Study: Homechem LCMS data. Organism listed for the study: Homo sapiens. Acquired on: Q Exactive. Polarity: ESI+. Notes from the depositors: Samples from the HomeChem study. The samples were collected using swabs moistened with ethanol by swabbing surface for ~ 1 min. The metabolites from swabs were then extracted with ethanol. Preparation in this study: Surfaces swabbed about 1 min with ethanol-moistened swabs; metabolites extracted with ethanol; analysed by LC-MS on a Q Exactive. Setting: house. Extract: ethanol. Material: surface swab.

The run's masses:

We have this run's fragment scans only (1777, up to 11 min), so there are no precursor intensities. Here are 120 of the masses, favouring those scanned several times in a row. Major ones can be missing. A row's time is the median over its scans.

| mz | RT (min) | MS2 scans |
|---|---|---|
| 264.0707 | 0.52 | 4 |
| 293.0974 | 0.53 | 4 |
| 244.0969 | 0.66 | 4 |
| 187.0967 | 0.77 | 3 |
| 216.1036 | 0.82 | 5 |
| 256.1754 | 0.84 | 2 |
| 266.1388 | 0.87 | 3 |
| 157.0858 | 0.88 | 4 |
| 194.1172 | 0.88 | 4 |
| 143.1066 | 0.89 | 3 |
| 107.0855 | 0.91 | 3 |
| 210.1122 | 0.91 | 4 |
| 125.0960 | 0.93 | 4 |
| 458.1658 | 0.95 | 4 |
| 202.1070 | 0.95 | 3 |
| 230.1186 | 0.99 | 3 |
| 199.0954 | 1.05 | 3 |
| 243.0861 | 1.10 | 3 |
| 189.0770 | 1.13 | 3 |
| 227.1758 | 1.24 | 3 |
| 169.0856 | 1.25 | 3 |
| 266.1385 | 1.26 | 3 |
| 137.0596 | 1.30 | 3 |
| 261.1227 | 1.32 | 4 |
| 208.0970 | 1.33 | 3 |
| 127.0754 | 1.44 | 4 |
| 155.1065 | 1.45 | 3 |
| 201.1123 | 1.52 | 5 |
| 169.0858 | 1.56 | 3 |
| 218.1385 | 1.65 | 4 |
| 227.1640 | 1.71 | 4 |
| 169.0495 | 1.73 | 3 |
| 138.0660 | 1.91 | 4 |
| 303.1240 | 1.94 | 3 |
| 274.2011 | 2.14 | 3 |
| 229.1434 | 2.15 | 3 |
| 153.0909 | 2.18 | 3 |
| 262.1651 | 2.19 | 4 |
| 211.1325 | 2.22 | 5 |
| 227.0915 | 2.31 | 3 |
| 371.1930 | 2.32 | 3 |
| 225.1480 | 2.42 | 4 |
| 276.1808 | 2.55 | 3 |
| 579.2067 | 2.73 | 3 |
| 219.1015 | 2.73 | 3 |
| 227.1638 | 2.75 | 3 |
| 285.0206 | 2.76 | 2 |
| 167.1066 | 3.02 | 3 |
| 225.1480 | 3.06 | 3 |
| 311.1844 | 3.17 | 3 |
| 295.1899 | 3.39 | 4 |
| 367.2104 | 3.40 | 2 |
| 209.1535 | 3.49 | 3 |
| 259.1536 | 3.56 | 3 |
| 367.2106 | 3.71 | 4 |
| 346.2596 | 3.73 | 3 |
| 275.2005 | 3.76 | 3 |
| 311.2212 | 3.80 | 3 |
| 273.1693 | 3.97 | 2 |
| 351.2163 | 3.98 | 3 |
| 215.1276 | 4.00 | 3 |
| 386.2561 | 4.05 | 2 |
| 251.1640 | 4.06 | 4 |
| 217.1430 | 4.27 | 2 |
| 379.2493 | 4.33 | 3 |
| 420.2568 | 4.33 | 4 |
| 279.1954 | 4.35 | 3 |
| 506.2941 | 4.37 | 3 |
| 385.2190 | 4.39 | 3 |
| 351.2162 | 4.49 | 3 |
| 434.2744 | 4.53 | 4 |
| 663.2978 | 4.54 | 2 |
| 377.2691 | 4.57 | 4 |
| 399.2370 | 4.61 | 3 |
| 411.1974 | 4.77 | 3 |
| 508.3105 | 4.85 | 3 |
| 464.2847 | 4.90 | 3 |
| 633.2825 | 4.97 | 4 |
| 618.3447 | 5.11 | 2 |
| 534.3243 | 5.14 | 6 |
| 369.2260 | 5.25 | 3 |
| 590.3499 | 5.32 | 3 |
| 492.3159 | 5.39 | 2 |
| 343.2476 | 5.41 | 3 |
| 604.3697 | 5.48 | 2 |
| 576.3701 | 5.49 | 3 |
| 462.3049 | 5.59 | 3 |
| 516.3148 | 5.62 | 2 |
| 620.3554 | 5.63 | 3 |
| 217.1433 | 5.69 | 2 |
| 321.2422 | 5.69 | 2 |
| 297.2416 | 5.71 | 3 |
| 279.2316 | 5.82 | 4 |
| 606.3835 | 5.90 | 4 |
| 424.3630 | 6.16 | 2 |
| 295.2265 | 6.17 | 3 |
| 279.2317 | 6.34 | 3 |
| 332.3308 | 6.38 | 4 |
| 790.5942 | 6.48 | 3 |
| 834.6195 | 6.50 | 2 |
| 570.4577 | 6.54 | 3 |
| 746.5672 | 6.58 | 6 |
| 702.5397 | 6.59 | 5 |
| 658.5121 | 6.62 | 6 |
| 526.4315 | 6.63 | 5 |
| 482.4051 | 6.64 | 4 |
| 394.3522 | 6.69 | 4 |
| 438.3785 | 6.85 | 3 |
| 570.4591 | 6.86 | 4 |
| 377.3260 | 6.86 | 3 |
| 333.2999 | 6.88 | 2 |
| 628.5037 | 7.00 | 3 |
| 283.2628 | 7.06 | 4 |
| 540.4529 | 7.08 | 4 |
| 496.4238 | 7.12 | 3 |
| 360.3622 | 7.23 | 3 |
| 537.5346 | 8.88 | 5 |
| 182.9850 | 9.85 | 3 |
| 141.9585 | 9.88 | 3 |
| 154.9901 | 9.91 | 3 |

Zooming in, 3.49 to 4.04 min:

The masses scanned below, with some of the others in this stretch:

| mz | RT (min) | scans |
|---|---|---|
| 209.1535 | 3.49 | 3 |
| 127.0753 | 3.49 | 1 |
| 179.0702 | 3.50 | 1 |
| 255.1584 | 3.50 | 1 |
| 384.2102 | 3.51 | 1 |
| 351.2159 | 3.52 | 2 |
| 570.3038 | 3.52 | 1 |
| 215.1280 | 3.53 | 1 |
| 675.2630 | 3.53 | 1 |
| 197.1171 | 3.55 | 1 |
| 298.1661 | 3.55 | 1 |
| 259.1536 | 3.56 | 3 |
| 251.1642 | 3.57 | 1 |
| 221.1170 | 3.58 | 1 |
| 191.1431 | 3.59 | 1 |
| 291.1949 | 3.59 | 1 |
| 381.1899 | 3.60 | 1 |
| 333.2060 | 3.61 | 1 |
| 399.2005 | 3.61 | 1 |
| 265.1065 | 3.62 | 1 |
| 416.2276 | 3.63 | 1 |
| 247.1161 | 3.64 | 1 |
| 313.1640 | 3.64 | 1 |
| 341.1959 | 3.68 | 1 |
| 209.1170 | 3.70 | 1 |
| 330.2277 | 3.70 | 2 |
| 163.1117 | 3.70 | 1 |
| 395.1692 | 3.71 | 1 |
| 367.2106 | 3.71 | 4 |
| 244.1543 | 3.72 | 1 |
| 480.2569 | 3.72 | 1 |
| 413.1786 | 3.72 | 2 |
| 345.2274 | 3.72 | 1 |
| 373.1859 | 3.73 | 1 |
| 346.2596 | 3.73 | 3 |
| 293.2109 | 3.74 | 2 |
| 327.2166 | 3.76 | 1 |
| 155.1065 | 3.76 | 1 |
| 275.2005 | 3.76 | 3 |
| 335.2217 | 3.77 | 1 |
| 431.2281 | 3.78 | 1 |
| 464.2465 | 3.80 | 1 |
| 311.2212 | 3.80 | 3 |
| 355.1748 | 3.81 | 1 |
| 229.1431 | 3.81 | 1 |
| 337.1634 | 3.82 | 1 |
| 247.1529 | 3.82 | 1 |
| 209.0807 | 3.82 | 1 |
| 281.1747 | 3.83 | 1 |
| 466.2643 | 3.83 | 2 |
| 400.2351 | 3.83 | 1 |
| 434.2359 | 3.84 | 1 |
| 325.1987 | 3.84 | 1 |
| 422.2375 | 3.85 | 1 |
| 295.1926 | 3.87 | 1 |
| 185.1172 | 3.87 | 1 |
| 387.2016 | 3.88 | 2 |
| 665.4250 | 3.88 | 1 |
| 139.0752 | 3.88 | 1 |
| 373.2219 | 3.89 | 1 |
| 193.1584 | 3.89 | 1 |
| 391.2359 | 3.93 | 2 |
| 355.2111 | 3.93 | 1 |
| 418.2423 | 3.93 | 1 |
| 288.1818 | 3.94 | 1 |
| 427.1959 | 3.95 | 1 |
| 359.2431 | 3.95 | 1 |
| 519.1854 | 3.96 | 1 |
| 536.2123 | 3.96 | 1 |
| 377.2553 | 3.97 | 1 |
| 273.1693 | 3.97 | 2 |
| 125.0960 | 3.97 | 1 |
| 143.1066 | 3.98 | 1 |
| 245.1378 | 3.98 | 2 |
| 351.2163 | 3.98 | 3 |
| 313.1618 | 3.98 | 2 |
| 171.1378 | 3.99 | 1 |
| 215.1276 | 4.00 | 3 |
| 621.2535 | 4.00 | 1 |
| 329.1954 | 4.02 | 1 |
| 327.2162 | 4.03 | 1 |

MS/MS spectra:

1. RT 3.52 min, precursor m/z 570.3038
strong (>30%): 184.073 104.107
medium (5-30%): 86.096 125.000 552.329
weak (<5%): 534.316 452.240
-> Ranked ion formulas (unconfirmed): C25H49NO11P+ 0.52; C30H45NNaO8+ 0.27. Under C25H49NO11P+: peaks explained: 452.240 C20H39NO8P+, 184.073 C5H15NO4P+, 125.000 C2H6O4P+, 104.107 C5H14NO+, 86.096 C5H12N+.

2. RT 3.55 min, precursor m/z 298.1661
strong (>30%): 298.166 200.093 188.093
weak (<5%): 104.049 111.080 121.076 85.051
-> Ion C16H20N5O+; neutral C16H19N5O, RDBE 10; structure open.
Fragment ions:
  m/z 298.166 C16H20N5O+ precursor
  m/z 200.093 C10H10N5+
  m/z 188.093 C9H10N5+

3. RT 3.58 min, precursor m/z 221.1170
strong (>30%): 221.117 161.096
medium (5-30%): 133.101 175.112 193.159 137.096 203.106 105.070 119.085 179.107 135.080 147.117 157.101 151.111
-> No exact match. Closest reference: Eremofortin B, C=C(C)C1CC2(C)C(=CC1=O)C1OC1C(O)C2C ([M+H]+ 249.1485), shifted by -28.0313 (-C2H4). So [M+H]+ of C13H16O3. The scaffold is a hypothesis.
Fragment ions:
  m/z 221.117 C13H17O3+ precursor
  m/z 179.107 C11H15O2+
  m/z 175.112 C12H15O+
  m/z 161.096 C11H13O+
  m/z 157.101 C12H13+
  m/z 151.111 C10H15O+
  m/z 147.117 C11H15+
  m/z 137.096 C9H13O+
  m/z 133.101 C10H13+
  m/z 119.085 C9H11+
  m/z 105.070 C8H9+

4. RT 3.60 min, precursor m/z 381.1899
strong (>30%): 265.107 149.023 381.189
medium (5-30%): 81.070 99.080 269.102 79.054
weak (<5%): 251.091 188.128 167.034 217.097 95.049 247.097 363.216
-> Tentative composition C20H29O7+. Confidence 0.58.
Fragment ions:
  m/z 381.189 C20H29O7+ precursor
  m/z 269.102 C13H17O6+
  m/z 265.107 C14H17O5+
  m/z 149.023 C8H5O3+
  m/z 99.080 C6H11O+
  m/z 81.070 C6H9+
  m/z 79.054 C6H7+

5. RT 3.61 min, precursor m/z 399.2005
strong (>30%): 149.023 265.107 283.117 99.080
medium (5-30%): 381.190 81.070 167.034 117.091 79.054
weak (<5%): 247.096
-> Ion C20H31O8+, likely [M+H]+ of C20H30O8; structure open. Confidence 0.95. Class: Benzene and substituted derivatives.
Possible structures for C20H30O8 [M+H]+ (probability):
  bis[2,2-bis(hydroxymethyl)butyl] benzene-1,4-dicarboxylate, CCC(CO)(CO)COC(=O)c1ccc(C(=O)OCC(CC)(CO)CO)cc1 (18%)
  O=C(OCC(CCO)CCO)c1ccc(C(=O)OCC(CCO)CCO)cc1 (6%)
  bis(2,6-dihydroxyhexyl) benzene-1,4-dicarboxylate, O=C(OCC(O)CCCCO)c1ccc(C(=O)OCC(O)CCCCO)cc1 (6%)
  bis[2,2-bis(hydroxymethyl)butyl] benzene-1,3-dicarboxylate, CCC(CO)(CO)COC(=O)c1cccc(C(=O)OCC(CC)(CO)CO)c1 (6%)
  something else (64%)
Fragment ions:
  m/z 381.190 C20H29O7+
  m/z 283.117 C14H19O6+
  m/z 265.107 C14H17O5+
  m/z 167.034 C8H7O4+
  m/z 149.023 C8H5O3+
  m/z 117.091 C6H13O2+
  m/z 99.080 C6H11O+
  m/z 81.070 C6H9+
  m/z 79.054 C6H7+

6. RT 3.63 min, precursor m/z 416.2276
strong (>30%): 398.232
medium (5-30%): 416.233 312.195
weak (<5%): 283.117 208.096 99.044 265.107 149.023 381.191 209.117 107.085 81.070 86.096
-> Comes out with scan 5, and the two masses fit one molecule, C20H30O8, as [M+H]+ there and [M+NH4]+ here. That would make the ion C20H34NO8+.

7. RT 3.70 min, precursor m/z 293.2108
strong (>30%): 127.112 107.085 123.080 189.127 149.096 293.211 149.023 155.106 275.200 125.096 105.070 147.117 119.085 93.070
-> The ion is C18H29O3+. Possibly formed in the source. Confidence 1.00.
Fragment ions:
  m/z 293.211 C18H29O3+ precursor
  m/z 275.200 C18H27O2+
  m/z 189.127 C13H17O+
  m/z 155.106 C9H15O2+
  m/z 149.096 C10H13O+
  m/z 147.117 C11H15+
  m/z 127.112 C8H15O+
  m/z 123.080 C8H11O+
  m/z 119.085 C9H11+
  m/z 107.085 C8H11+
  m/z 105.070 C8H9+
  m/z 93.070 C7H9+

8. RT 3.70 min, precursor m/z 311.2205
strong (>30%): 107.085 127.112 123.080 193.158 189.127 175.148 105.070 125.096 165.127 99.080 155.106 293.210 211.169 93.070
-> The ion is C18H31O4+. Possibly formed in the source. Confidence 1.00.
Fragment ions:
  m/z 293.210 C18H29O3+
  m/z 211.169 C13H23O2+
  m/z 193.158 C13H21O+
  m/z 175.148 C13H19+
  m/z 165.127 C11H17O+
  m/z 155.106 C9H15O2+
  m/z 127.112 C8H15O+
  m/z 123.080 C8H11O+
  m/z 107.085 C8H11+
  m/z 105.070 C8H9+
  m/z 99.080 C6H11O+
  m/z 93.070 C7H9+

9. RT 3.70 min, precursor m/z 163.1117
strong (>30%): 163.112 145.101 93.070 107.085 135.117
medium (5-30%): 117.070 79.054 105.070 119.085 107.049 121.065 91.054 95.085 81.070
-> The ion is C11H15O+. Confidence 1.00.
Fragment ions:
  m/z 163.112 C11H15O+ precursor
  m/z 145.101 C11H13+
  m/z 135.117 C10H15+
  m/z 121.065 C8H9O+
  m/z 119.085 C9H11+
  m/z 117.070 C9H9+
  m/z 107.085 C8H11+
  m/z 107.049 C7H7O+
  m/z 105.070 C8H9+
  m/z 95.085 C7H11+
  m/z 93.070 C7H9+
  m/z 91.054 C7H7+
  m/z 81.070 C6H9+
  m/z 79.054 C6H7+

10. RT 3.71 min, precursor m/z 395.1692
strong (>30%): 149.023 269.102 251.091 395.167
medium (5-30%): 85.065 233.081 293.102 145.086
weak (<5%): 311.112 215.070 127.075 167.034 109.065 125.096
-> Ion C20H27O8+, likely [M+H]+ of C20H26O8; structure open. Confidence 0.79.
Fragment ions:
  m/z 395.167 C20H27O8+ precursor
  m/z 311.112 C15H19O7+
  m/z 293.102 C15H17O6+
  m/z 269.102 C13H17O6+
  m/z 251.091 C13H15O5+
  m/z 233.081 C13H13O4+
  m/z 149.023 C8H5O3+
  m/z 145.086 C7H13O3+
  m/z 85.065 C5H9O+

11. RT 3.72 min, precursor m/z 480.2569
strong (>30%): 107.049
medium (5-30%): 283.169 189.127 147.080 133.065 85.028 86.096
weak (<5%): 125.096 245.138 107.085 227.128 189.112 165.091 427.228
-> The ion is C25H38NO8+. Confidence 1.00. Class: Diarylheptanoids.
Fragment ions:
  m/z 283.169 C19H23O2+
  m/z 245.138 C12H21O5+
  m/z 227.128 C12H19O4+
  m/z 189.127 C13H17O+
  m/z 147.080 C10H11O+
  m/z 133.065 C9H9O+
  m/z 107.085 C8H11+
  m/z 107.049 C7H7O+
  m/z 85.028 C4H5O2+

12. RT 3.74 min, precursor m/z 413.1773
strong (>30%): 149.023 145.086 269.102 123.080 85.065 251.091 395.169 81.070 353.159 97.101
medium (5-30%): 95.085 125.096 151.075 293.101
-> By mass alone: 145.086 C7H13O3+, 123.080 C8H11O+, 97.101 C7H13+, 95.085 C7H11+, 85.065 C5H9O+, 81.070 C6H9+.

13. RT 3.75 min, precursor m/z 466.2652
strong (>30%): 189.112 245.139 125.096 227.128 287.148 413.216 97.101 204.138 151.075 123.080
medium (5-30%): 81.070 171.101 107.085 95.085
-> The ion is C21H40NO10+. Confidence 1.00.
Fragment ions:
  m/z 413.216 C21H33O8+
  m/z 287.148 C14H23O6+
  m/z 245.139 C12H21O5+
  m/z 227.128 C12H19O4+
  m/z 204.138 C13H18NO+
  m/z 189.112 C9H17O4+
  m/z 171.101 C9H15O3+
  m/z 151.075 C9H11O2+
  m/z 123.080 C8H11O+
  m/z 107.085 C8H11+
  m/z 97.101 C7H13+
  m/z 95.085 C7H11+
  m/z 81.070 C6H9+

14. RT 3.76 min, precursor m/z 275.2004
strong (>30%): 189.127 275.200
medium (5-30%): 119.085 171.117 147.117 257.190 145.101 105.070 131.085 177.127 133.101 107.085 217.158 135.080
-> The ion is C18H27O2+. Possibly formed in the source. Confidence 1.00.
Fragment ions:
  m/z 275.200 C18H27O2+ precursor
  m/z 257.190 C18H25O+
  m/z 217.158 C15H21O+
  m/z 189.127 C13H17O+
  m/z 177.127 C12H17O+
  m/z 171.117 C13H15+
  m/z 147.117 C11H15+
  m/z 145.101 C11H13+
  m/z 133.101 C10H13+
  m/z 131.085 C10H11+
  m/z 119.085 C9H11+
  m/z 107.085 C8H11+
  m/z 105.070 C8H9+

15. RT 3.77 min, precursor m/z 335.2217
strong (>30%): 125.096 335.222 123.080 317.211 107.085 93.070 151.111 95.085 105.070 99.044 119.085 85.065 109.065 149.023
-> The ion is C20H31O4+. Confidence 1.00.
Fragment ions:
  m/z 335.222 C20H31O4+ precursor
  m/z 317.211 C20H29O3+
  m/z 151.111 C10H15O+
  m/z 149.023 C8H5O3+
  m/z 123.080 C8H11O+
  m/z 119.085 C9H11+
  m/z 109.065 C7H9O+
  m/z 107.085 C8H11+
  m/z 105.070 C8H9+
  m/z 99.044 C5H7O2+
  m/z 95.085 C7H11+
  m/z 93.070 C7H9+
  m/z 85.065 C5H9O+

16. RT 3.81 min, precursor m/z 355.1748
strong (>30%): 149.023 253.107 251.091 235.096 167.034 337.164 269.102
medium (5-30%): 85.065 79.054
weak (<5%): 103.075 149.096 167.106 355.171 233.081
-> The ion is C18H27O7+. Confidence 0.98. Class: Benzene and substituted derivatives.
Fragment ions:
  m/z 355.171 C18H27O7+ precursor
  m/z 337.164 C18H25O6+
  m/z 269.102 C13H17O6+
  m/z 253.107 C13H17O5+
  m/z 251.091 C13H15O5+
  m/z 235.096 C13H15O4+
  m/z 167.034 C8H7O4+
  m/z 149.096 C10H13O+
  m/z 149.023 C8H5O3+
  m/z 103.075 C5H11O2+
  m/z 85.065 C5H9O+
  m/z 79.054 C6H7+

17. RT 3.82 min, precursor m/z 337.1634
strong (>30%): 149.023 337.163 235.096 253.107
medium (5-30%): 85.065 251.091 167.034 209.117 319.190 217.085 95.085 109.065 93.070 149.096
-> Ranked ion formulas (unconfirmed): C18H25O6+ 0.89. If right, neutral C18H24O6, [M+H]+. Under C18H25O6+: peaks explained: 253.107 C13H17O5+, 251.091 C13H15O5+, 235.096 C13H15O4+, 217.085 C13H13O3+, 209.117 C12H17O3+, 167.034 C8H7O4+, 149.096 C10H13O+, 149.023 C8H5O3+, 109.065 C7H9O+, 95.085 C7H11+, 93.070 C7H9+, 85.065 C5H9O+.

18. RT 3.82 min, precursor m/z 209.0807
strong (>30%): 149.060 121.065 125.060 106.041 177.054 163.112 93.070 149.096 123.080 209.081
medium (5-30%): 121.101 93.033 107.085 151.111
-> The ion is C11H13O4+. Confidence 1.00.
Fragment ions:
  m/z 209.081 C11H13O4+ precursor
  m/z 177.054 C10H9O3+
  m/z 149.060 C9H9O2+
  m/z 125.060 C7H9O2+
  m/z 123.080 C8H11O+
  m/z 121.101 C9H13+
  m/z 121.065 C8H9O+
  m/z 107.085 C8H11+
  m/z 106.041 C7H6O+•
  m/z 93.070 C7H9+
  m/z 93.033 C6H5O+

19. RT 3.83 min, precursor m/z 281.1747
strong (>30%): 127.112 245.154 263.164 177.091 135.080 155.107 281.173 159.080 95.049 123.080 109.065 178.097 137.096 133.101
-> The ion is C16H25O4+. Confidence 1.00.
Fragment ions:
  m/z 281.173 C16H25O4+ precursor
  m/z 263.164 C16H23O3+
  m/z 245.154 C16H21O2+
  m/z 177.091 C11H13O2+
  m/z 155.107 C9H15O2+
  m/z 137.096 C9H13O+
  m/z 133.101 C10H13+
  m/z 127.112 C8H15O+
  m/z 123.080 C8H11O+
  m/z 109.065 C7H9O+
  m/z 95.049 C6H7O+

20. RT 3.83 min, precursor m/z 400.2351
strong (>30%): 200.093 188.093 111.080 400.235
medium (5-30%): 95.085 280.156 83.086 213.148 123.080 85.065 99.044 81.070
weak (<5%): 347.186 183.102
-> By mass alone: 123.080 C8H11O+, 111.080 C7H11O+, 99.044 C5H7O2+, 95.085 C7H11+, 85.065 C5H9O+, 83.086 C6H11+, 81.070 C6H9+.

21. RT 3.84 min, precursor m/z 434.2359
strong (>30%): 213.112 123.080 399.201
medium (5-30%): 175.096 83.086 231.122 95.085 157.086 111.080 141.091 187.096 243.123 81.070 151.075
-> Ion C20H36NO9+, likely [M+NH4]+ of C20H32O9; structure open. Confidence 0.99.
Fragment ions:
  m/z 399.201 C20H31O8+
  m/z 243.123 C12H19O5+
  m/z 231.122 C11H19O5+
  m/z 213.112 C11H17O4+
  m/z 187.096 C9H15O4+
  m/z 175.096 C8H15O4+
  m/z 157.086 C8H13O3+
  m/z 151.075 C9H11O2+
  m/z 141.091 C8H13O2+
  m/z 123.080 C8H11O+
  m/z 111.080 C7H11O+
  m/z 95.085 C7H11+
  m/z 83.086 C6H11+
  m/z 81.070 C6H9+

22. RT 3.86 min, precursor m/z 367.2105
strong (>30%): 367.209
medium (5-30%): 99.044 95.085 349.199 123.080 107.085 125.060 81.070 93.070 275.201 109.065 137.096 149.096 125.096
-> The ion is C20H31O6+. Confidence 0.97.
Fragment ions:
  m/z 367.209 C20H31O6+ precursor
  m/z 349.199 C20H29O5+
  m/z 275.201 C18H27O2+
  m/z 149.096 C10H13O+
  m/z 137.096 C9H13O+
  m/z 125.060 C7H9O2+
  m/z 123.080 C8H11O+
  m/z 109.065 C7H9O+
  m/z 107.085 C8H11+
  m/z 99.044 C5H7O2+
  m/z 95.085 C7H11+
  m/z 93.070 C7H9+
  m/z 81.070 C6H9+

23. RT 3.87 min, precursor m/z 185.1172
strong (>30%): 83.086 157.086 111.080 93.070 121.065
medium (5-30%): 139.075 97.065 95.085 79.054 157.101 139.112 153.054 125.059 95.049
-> Ion C10H17O3+, likely [M+H]+ of C10H16O3; structure open. Confidence 0.75.
Fragment ions:
  m/z 157.086 C8H13O3+
  m/z 139.112 C9H15O+
  m/z 139.075 C8H11O2+
  m/z 125.059 C7H9O2+
  m/z 121.065 C8H9O+
  m/z 111.080 C7H11O+
  m/z 97.065 C6H9O+
  m/z 95.085 C7H11+
  m/z 95.049 C6H7O+
  m/z 93.070 C7H9+
  m/z 83.086 C6H11+
  m/z 79.054 C6H7+

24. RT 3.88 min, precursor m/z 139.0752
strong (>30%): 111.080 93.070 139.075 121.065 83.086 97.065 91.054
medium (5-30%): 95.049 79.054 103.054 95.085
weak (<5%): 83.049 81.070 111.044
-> The ion is C8H11O2+. Confidence 1.00.
Fragment ions:
  m/z 139.075 C8H11O2+ precursor
  m/z 121.065 C8H9O+
  m/z 111.080 C7H11O+
  m/z 103.054 C8H7+
  m/z 97.065 C6H9O+
  m/z 95.085 C7H11+
  m/z 95.049 C6H7O+
  m/z 93.070 C7H9+
  m/z 91.054 C7H7+
  m/z 83.086 C6H11+
  m/z 83.049 C5H7O+
  m/z 79.054 C6H7+

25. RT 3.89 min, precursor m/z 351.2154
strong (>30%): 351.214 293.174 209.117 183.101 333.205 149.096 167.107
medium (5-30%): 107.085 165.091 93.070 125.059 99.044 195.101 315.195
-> The ion is C20H31O5+. Confidence 1.00.
Fragment ions:
  m/z 351.214 C20H31O5+ precursor
  m/z 333.205 C20H29O4+
  m/z 315.195 C20H27O3+
  m/z 293.174 C17H25O4+
  m/z 209.117 C12H17O3+
  m/z 195.101 C11H15O3+
  m/z 183.101 C10H15O3+
  m/z 167.107 C10H15O2+
  m/z 165.091 C10H13O2+
  m/z 149.096 C10H13O+
  m/z 125.059 C7H9O2+
  m/z 107.085 C8H11+
  m/z 99.044 C5H7O2+
  m/z 93.070 C7H9+

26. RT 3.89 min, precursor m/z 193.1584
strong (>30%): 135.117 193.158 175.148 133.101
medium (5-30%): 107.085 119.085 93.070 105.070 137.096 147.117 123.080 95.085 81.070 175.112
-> Ion C13H21O+, likely [M+H]+ of C13H20O; structure open. Confidence 0.79.
Possible structures for C13H20O [M+H]+ (probability):
  Ionone, CC(=O)C=CC1C(C)=CCCC1(C)C (10%)
  1-(3-methyl-6-prop-1-en-2-ylcyclohex-2-en-1-yl)propan-2-one, C=C(C)C1CCC(C)=CC1CC(C)=O (5%)
  pseudoionone, CC(=O)C=CC=C(C)CCC=C(C)C (4%)
  something else (81%)
Fragment ions:
  m/z 193.158 C13H21O+ precursor
  m/z 175.148 C13H19+
  m/z 147.117 C11H15+
  m/z 137.096 C9H13O+
  m/z 135.117 C10H15+
  m/z 133.101 C10H13+
  m/z 123.080 C8H11O+
  m/z 119.085 C9H11+
  m/z 107.085 C8H11+
  m/z 105.070 C8H9+
  m/z 95.085 C7H11+
  m/z 93.070 C7H9+
  m/z 81.070 C6H9+

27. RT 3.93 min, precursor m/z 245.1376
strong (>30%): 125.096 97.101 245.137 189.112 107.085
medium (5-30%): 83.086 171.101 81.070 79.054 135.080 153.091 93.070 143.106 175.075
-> Level 3: related to the [M+H]+ ion of Diethyl 2-methyl-3-oxosuccinate, CCOC(=O)C(=O)C(C)C(=O)OCC, with +C3H6 (+42.0470 Da). Formula C12H20O5, [M+H]+. The formula is firmer than the structure.
Fragment ions:
  m/z 245.137 C12H21O5+ precursor
  m/z 189.112 C9H17O4+
  m/z 171.101 C9H15O3+
  m/z 153.091 C9H13O2+
  m/z 107.085 C8H11+
  m/z 97.101 C7H13+
  m/z 93.070 C7H9+
  m/z 83.086 C6H11+
  m/z 81.070 C6H9+
  m/z 79.054 C6H7+

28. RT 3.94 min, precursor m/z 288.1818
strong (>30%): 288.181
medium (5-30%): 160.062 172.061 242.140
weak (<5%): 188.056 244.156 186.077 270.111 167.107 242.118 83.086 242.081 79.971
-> Ion C15H22N5O+, likely [M+H]+ of C15H21N5O; structure open. Confidence 0.73.
Fragment ions:
  m/z 288.181 C15H22N5O+ precursor
  m/z 244.156 C13H18N5+
  m/z 242.140 C13H16N5+
  m/z 188.056 C8H6N5O+
  m/z 186.077 C9H8N5+
  m/z 172.061 C8H6N5+
  m/z 160.062 C7H6N5+
  m/z 83.086 C6H11+

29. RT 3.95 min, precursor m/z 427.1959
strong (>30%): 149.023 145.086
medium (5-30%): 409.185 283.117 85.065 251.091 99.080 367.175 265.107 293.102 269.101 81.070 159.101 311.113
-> Ion C21H31O9+, likely [M+H]+ of C21H30O9; structure open. Confidence 0.78.
Fragment ions:
  m/z 409.185 C21H29O8+
  m/z 367.175 C19H27O7+
  m/z 311.113 C15H19O7+
  m/z 293.102 C15H17O6+
  m/z 283.117 C14H19O6+
  m/z 269.101 C13H17O6+
  m/z 265.107 C14H17O5+
  m/z 251.091 C13H15O5+
  m/z 159.101 C8H15O3+
  m/z 149.023 C8H5O3+
  m/z 145.086 C7H13O3+
  m/z 99.080 C6H11O+
  m/z 85.065 C5H9O+
  m/z 81.070 C6H9+

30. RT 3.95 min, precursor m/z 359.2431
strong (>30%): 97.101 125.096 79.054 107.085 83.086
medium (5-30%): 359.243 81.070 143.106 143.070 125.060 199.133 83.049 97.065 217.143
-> Level 4: C19H35O6+.
Fragment ions:
  m/z 359.243 C19H35O6+ precursor
  m/z 217.143 C11H21O4+
  m/z 199.133 C11H19O3+
  m/z 143.106 C8H15O2+
  m/z 143.070 C7H11O3+
  m/z 125.060 C7H9O2+
  m/z 107.085 C8H11+
  m/z 97.101 C7H13+
  m/z 97.065 C6H9O+
  m/z 83.086 C6H11+
  m/z 83.049 C5H7O+
  m/z 81.070 C6H9+
  m/z 79.054 C6H7+

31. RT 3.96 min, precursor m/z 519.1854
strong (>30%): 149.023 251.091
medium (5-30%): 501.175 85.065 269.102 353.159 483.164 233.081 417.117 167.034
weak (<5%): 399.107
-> The ion is C26H31O11+. Confidence 0.98.
Fragment ions:
  m/z 501.175 C26H29O10+
  m/z 483.164 C26H27O9+
  m/z 417.117 C21H21O9+
  m/z 399.107 C21H19O8+
  m/z 353.159 C18H25O7+
  m/z 269.102 C13H17O6+
  m/z 251.091 C13H15O5+
  m/z 233.081 C13H13O4+
  m/z 167.034 C8H7O4+
  m/z 149.023 C8H5O3+
  m/z 85.065 C5H9O+

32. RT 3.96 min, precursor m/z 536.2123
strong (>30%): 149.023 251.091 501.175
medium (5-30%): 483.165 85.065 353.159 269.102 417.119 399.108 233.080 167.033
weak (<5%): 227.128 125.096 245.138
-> Tentative composition C26H34NO11+. Confidence 0.71.
Fragment ions:
  m/z 501.175 C26H29O10+
  m/z 483.165 C26H27O9+
  m/z 417.119 C21H21O9+
  m/z 353.159 C18H25O7+
  m/z 269.102 C13H17O6+
  m/z 251.091 C13H15O5+
  m/z 233.080 C13H13O4+
  m/z 167.033 C8H7O4+
  m/z 149.023 C8H5O3+
  m/z 85.065 C5H9O+

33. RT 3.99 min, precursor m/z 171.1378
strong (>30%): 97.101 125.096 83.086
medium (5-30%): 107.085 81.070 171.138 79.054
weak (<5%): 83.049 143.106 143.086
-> The ion is C10H19O2+. Confidence 1.00. Class: Fatty Acyls.
Fragment ions:
  m/z 171.138 C10H19O2+ precursor
  m/z 107.085 C8H11+
  m/z 97.101 C7H13+
  m/z 83.086 C6H11+
  m/z 81.070 C6H9+
  m/z 79.054 C6H7+

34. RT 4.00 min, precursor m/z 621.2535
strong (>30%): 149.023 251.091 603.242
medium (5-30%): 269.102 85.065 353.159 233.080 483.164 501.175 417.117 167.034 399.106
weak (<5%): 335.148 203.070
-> Level 4: C31H41O13+.
Fragment ions:
  m/z 603.242 C31H39O12+
  m/z 501.175 C26H29O10+
  m/z 417.117 C21H21O9+
  m/z 399.106 C21H19O8+
  m/z 353.159 C18H25O7+
  m/z 269.102 C13H17O6+
  m/z 251.091 C13H15O5+
  m/z 233.080 C13H13O4+
  m/z 167.034 C8H7O4+
  m/z 149.023 C8H5O3+
  m/z 85.065 C5H9O+

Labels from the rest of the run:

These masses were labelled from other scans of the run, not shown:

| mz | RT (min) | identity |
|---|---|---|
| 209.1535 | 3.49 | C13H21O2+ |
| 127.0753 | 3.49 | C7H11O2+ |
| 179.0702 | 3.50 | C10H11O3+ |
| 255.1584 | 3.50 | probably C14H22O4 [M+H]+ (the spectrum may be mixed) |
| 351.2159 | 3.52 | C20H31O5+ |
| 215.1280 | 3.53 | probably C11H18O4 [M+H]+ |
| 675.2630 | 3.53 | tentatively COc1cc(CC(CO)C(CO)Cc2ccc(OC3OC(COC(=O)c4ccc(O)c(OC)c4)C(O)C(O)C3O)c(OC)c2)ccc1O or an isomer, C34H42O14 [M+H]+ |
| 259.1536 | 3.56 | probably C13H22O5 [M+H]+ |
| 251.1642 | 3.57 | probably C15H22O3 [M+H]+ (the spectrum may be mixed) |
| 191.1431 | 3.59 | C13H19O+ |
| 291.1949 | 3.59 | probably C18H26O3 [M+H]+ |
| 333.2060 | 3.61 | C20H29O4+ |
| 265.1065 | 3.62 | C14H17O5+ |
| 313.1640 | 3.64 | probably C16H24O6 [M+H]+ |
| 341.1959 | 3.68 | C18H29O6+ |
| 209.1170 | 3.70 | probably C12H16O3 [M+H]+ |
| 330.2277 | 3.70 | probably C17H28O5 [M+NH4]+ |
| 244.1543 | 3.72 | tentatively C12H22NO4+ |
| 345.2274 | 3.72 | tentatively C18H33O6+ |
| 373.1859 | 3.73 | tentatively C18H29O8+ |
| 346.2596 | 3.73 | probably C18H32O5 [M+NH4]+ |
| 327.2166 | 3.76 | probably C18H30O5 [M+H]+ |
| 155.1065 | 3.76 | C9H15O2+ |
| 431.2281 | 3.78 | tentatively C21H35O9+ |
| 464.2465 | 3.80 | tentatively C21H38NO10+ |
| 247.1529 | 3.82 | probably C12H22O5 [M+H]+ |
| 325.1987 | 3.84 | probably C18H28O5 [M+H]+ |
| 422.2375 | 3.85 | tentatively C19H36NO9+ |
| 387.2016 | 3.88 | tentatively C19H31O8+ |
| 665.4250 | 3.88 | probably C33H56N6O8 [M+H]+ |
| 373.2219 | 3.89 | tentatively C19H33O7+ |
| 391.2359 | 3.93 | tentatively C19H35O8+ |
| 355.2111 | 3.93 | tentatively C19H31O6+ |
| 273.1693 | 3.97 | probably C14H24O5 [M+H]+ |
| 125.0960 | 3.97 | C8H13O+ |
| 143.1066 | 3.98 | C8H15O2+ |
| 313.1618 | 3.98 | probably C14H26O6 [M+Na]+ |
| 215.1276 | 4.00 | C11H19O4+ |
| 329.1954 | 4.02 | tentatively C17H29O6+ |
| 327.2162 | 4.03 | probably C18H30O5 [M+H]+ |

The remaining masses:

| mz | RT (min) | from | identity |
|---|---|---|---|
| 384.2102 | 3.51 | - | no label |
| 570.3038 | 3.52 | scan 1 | no label |
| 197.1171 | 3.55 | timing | probably [M+H-H2O]+ of the molecule that gives 215.1280 (C11H18O4) |
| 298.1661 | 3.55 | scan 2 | C16H20N5O+ |
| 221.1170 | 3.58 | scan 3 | probably C13H16O3 [M+H]+ |
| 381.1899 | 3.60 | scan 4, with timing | probably [M+H-H2O]+ of the molecule that gives 399.2005 (C20H30O8) |
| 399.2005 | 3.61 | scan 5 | probably C20H30O8 [M+H]+ |
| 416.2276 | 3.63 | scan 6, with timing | probably [M+NH4]+ of the molecule that gives 399.2005 (C20H30O8) |
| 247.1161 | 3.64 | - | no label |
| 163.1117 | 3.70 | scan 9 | C11H15O+ |
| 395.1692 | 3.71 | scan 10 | probably C20H26O8 [M+H]+ |
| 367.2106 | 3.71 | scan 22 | C20H31O6+ |
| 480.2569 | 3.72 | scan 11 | C25H38NO8+ |
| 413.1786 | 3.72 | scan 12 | no label |
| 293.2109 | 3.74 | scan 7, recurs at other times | C18H29O3+ (perhaps background, or a peak's tail) |
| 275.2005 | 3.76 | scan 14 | C18H27O2+ |
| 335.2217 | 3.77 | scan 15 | C20H31O4+ |
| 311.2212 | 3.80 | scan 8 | C18H31O4+ |
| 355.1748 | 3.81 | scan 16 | C18H27O7+ |
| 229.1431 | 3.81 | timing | probably [M+H-H2O]+ of the molecule that gives 247.1529 (C12H22O5) |
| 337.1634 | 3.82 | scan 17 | no label |
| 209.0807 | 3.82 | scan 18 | C11H13O4+ |
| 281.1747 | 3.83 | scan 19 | C16H25O4+ |
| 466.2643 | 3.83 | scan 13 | C21H40NO10+ |
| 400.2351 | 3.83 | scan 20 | no label |
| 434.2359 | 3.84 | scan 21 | probably C20H32O9 [M+NH4]+ |
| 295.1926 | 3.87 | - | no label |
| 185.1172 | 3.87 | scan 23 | probably C10H16O3 [M+H]+ |
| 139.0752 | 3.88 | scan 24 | C8H11O2+ |
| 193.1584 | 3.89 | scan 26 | probably C13H20O [M+H]+ |
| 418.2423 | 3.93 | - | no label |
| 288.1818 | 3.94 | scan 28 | probably C15H21N5O [M+H]+ |
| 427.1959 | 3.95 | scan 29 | probably C21H30O9 [M+H]+ |
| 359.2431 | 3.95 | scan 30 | C19H35O6+ |
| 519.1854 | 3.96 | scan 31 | C26H31O11+ |
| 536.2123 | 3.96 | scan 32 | tentatively C26H34NO11+ |
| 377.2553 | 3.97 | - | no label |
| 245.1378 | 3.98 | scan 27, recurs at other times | probably C12H20O5 [M+H]+ (perhaps background, or a peak's tail) |
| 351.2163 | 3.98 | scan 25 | C20H31O5+ |
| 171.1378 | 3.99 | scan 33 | C10H19O2+ |
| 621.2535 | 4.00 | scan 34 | C31H41O13+ |

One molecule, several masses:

- At 3.53 min, 2 masses probably come from one molecule, C11H18O4: 215.1280 [M+H]+ and 197.1171 [M+H-H2O]+.
- At 3.61 min, 3 masses probably come from one molecule, C20H30O8: 399.2005 [M+H]+, 416.2276 [M+NH4]+ and 381.1899 [M+H-H2O]+.
- At 3.82 min, 2 masses probably come from one molecule, C12H22O5: 247.1529 [M+H]+ and 229.1431 [M+H-H2O]+.